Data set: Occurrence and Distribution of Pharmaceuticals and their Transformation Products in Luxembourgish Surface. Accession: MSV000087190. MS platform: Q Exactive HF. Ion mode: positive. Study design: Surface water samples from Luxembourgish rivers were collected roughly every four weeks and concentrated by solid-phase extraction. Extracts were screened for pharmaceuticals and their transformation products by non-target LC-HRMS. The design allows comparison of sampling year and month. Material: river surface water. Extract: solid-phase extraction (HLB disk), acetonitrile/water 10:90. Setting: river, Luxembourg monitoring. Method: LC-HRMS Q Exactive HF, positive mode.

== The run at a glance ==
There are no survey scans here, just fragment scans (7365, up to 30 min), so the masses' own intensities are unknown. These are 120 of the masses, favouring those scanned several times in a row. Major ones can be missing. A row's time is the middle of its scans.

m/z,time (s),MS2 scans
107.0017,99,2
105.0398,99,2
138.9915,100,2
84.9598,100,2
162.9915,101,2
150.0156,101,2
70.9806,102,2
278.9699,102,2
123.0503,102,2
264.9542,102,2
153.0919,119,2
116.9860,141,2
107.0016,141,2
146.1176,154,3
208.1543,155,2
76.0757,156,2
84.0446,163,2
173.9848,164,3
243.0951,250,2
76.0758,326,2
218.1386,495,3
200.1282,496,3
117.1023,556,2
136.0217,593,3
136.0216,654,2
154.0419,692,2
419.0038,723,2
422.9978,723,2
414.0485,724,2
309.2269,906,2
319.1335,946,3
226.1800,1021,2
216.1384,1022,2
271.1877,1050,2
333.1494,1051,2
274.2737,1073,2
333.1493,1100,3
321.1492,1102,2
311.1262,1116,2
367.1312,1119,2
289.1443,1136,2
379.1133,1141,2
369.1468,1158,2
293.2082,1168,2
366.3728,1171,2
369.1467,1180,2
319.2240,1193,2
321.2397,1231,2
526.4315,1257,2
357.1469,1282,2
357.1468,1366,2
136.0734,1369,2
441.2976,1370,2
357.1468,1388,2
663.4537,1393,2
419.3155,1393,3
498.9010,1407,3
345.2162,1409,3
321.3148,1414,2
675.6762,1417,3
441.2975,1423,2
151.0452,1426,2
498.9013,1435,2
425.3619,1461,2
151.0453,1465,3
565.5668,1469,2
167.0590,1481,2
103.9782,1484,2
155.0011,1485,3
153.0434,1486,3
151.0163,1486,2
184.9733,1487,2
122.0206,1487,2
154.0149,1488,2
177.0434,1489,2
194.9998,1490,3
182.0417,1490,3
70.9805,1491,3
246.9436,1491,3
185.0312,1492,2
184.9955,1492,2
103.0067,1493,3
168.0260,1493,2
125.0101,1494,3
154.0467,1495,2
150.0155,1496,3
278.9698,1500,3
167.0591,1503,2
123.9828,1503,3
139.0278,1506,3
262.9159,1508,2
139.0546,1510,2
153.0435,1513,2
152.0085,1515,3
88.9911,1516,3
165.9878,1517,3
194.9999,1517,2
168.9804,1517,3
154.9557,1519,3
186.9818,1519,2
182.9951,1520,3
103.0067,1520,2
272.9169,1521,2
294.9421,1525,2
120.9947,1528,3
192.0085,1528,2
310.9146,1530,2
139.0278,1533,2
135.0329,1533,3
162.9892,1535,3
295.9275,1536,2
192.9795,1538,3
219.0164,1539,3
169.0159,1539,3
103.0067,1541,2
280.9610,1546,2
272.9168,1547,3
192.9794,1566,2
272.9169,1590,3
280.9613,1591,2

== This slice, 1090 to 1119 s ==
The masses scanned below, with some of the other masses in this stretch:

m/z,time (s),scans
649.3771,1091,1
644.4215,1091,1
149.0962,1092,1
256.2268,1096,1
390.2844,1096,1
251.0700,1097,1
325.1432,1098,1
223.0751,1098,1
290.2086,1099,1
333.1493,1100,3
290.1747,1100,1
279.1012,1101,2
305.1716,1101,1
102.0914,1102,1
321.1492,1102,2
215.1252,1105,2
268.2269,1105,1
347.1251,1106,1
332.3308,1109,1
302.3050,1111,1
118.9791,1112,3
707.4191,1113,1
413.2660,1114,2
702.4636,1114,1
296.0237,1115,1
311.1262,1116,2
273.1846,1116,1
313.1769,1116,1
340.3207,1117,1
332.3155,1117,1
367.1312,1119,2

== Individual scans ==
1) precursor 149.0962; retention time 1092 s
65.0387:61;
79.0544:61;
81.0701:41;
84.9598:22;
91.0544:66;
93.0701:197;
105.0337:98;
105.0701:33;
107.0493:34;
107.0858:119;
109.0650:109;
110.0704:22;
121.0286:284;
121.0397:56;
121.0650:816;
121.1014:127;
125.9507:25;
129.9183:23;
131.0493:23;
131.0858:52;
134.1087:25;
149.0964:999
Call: Ion formula C10H13O+; adduct and structure open.

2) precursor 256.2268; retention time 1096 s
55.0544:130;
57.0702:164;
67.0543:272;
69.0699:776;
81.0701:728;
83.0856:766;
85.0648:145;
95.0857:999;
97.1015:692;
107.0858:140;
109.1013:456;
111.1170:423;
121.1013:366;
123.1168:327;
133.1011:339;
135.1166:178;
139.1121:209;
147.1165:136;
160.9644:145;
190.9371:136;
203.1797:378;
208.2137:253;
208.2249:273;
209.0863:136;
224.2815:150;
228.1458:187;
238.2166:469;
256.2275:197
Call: Ion formula C15H30NO2+; adduct and structure open.

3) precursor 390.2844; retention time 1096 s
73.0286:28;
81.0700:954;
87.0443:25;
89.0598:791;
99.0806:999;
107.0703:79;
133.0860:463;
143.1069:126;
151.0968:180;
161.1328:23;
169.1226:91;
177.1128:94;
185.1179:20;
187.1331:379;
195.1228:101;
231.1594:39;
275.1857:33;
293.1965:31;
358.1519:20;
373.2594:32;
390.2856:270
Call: [M+NH4]+ of C20H36O6; best candidate, uncertain: 2,5,8,15,18,21-hexaoxatricyclo[20.4.0.09,14]hexacosane, C1CCC2OCCOCCOC3CCCCC3OCCOCCOC2C1. Class: Organooxygen compounds.
Candidates for C20H36O6 [M+NH4]+, with the chance of each:
- 2,5,8,15,18,21-hexaoxatricyclo[20.4.0.09,14]hexacosane, C1CCC2OCCOCCOC3CCCCC3OCCOCCOC2C1: 53%
- 2,5,8,14,17,20-hexaoxatricyclo[19.3.1.19,13]hexacosane, C1CC2CC(C1)OCCOCCOC1CCCC(C1)OCCOCCO2: 8%
- something else: 39%

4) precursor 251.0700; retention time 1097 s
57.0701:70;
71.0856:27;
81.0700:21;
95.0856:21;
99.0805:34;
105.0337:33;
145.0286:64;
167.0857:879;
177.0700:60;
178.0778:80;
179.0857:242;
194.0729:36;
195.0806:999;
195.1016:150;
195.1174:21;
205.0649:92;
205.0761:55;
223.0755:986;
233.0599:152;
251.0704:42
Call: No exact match. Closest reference: 1-Hydroxyanthraquinone, O=C1c2ccccc2C(=O)c2c(O)cccc21 ([M+H]+ 225.0546), shifted by +26.0157 (+C2H2). So [M+H]+ of C16H10O3. The formula is firmer than the structure.

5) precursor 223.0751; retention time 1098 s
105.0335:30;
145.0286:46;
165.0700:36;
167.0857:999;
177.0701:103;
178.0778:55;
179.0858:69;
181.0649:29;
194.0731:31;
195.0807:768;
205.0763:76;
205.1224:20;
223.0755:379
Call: Ion formula C15H11O2+; adduct and structure open.

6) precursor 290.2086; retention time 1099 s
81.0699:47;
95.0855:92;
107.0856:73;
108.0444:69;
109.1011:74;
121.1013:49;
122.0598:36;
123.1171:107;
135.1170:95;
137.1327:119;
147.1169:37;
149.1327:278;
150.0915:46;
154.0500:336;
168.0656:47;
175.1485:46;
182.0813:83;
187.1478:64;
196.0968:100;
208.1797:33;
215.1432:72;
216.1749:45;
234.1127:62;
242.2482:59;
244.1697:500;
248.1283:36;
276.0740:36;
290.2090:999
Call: Tentative composition C16H29NNaO2+. This ion alone may not settle the call.

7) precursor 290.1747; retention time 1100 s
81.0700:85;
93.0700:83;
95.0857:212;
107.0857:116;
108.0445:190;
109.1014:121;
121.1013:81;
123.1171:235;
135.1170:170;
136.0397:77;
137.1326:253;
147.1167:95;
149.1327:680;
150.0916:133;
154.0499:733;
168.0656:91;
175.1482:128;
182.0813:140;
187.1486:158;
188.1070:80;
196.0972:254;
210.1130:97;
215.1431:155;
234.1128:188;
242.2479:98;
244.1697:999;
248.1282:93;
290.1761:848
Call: Ion formula C17H24NO3+; adduct and structure open.

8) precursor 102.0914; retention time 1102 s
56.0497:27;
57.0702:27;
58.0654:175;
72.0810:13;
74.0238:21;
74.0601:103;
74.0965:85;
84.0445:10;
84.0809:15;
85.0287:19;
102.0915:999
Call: Ion formula C5H12NO+; adduct and structure open.

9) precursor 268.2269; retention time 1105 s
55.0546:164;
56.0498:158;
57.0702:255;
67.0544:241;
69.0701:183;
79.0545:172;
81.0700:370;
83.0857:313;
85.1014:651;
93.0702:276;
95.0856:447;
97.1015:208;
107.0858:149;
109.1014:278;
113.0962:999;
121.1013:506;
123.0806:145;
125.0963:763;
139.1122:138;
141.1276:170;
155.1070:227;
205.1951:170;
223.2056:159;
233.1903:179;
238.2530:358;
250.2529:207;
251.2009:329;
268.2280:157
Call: Ion formula C16H30NO2+; adduct and structure open.

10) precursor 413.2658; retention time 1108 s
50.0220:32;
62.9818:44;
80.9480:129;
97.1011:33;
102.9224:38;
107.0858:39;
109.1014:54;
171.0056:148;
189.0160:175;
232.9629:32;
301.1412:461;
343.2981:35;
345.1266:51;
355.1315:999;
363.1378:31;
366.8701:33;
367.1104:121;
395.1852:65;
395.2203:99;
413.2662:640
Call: Ion formula C24H38NaO4+; adduct and structure open.

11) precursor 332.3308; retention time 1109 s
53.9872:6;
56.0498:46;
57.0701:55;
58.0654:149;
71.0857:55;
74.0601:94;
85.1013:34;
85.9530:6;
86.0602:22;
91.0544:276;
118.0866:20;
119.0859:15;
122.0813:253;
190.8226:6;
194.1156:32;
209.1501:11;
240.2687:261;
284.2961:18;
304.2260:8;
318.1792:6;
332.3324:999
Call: Likely Benzyl-dimethyl-tetradecylammonium, CCCCCCCCCCCCCC[N+](C)(C)Cc1ccccc1 or a close isomer (C23H42N, [M]+). Class: Benzene and substituted derivatives.

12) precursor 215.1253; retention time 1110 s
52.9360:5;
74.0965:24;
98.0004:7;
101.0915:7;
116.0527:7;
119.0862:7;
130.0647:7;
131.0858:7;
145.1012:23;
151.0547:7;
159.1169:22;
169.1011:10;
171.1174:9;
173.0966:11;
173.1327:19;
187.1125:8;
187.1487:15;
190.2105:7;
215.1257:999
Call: Small ions: 74.0965 C4H12N+.

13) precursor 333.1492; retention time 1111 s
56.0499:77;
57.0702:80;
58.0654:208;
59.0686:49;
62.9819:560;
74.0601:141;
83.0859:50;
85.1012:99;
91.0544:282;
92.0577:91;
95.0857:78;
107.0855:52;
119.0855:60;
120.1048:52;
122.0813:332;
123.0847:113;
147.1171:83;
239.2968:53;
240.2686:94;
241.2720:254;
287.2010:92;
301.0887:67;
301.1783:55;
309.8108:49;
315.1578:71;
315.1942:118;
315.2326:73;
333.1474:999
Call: Small ions: 122.0813 C4H12NO3+, 91.0544 C7H7+, 85.1012 C6H13+, 74.0601 C3H8NO+, 58.0654 C3H8N+.

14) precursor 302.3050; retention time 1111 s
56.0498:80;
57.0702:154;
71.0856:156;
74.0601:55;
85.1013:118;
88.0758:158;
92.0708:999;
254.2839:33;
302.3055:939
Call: Ion C18H40NO2+, likely [M+H]+ of C18H39NO2; structure open.

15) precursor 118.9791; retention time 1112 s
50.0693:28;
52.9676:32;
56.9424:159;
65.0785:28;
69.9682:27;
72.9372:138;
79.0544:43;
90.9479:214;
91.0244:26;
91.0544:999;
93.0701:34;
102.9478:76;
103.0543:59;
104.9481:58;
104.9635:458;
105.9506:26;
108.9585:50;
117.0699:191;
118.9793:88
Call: Mass differences fit C2H4 to 90.9479, C2H6O to 72.9372.

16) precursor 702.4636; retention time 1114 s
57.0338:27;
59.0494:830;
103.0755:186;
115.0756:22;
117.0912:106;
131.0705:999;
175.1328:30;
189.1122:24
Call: Ion C33H68NO14+, likely [M+NH4]+ of C33H64O14; structure open. Class: Carboxylic acids and derivatives.

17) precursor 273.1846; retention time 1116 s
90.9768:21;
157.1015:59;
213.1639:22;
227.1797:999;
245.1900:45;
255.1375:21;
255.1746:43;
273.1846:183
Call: Ion formula C18H25O2+; adduct and structure open.

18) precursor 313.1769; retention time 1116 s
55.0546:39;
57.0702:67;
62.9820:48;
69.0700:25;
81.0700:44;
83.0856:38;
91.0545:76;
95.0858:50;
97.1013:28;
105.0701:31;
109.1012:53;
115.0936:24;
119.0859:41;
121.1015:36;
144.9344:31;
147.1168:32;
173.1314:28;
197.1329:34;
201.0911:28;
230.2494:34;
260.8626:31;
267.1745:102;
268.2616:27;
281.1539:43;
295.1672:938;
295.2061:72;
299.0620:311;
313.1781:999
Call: Tentative composition C18H26NaO3+. This ion alone may not settle the call.

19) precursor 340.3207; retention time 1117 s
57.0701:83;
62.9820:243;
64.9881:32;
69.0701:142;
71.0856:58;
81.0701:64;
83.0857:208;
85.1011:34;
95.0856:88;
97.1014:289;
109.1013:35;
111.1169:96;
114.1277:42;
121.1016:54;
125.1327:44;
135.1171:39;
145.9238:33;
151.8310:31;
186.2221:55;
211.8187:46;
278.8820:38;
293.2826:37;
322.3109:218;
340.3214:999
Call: Ion formula C21H42NO2+; adduct and structure open.

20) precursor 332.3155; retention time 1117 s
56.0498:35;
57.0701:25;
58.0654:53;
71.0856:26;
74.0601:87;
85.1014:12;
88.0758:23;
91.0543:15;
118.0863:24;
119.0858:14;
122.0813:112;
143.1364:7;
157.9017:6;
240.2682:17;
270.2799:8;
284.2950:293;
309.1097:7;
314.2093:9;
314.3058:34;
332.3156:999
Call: Ion formula C19H42NO3+; adduct and structure open. Class: Organonitrogen compounds.

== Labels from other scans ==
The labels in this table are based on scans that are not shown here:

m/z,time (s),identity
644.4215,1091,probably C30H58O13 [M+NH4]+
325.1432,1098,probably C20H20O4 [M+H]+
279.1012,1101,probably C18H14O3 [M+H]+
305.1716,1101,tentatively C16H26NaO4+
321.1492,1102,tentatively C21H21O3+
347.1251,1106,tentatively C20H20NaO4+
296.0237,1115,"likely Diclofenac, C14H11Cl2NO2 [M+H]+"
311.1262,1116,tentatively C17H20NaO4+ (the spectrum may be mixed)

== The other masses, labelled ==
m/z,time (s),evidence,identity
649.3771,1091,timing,probably [M+Na]+ of the molecule that gives 644.4215 (C30H58O13)
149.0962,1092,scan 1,C10H13O+
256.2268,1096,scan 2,C15H30NO2+
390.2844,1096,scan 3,"tentatively 2,5,8,15,18,21-hexaoxatricyclo[20.4.0.09,14]hexacosane, C20H36O6 [M+NH4]+"
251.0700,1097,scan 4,probably C16H10O3 [M+H]+
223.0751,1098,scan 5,C15H11O2+
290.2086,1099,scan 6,tentatively C16H29NNaO2+
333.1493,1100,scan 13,unlabelled
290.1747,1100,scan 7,C17H24NO3+
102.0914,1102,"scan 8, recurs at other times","C5H12NO+ (perhaps background, or a peak's tail)"
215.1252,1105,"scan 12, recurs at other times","unlabelled (perhaps background, or a peak's tail)"
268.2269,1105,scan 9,C16H30NO2+
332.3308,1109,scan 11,"likely Benzyl-dimethyl-tetradecylammonium or an isomer, C23H42N [M]+, usually a lab contaminant"
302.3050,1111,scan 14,probably C18H39NO2 [M+H]+
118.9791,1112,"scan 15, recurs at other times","unlabelled (perhaps background, or a peak's tail)"
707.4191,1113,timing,probably [M+Na]+ of the molecule that gives 702.4636 (C33H64O14)
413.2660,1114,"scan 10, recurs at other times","probably C24H38NaO4+ (perhaps background, or a peak's tail)"
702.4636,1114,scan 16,probably C33H64O14 [M+NH4]+
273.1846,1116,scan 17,C18H25O2+
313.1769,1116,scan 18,tentatively C18H26NaO3+
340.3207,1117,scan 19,C21H42NO2+
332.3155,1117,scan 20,C19H42NO3+
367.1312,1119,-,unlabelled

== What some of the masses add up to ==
- At 1091 s, 2 masses probably come from one molecule, C30H58O13: 644.4215 [M+NH4]+ and 649.3771 [M+Na]+.
- At 1114 s, 2 masses probably come from one molecule, C33H64O14: 702.4636 [M+NH4]+ and 707.4191 [M+Na]+.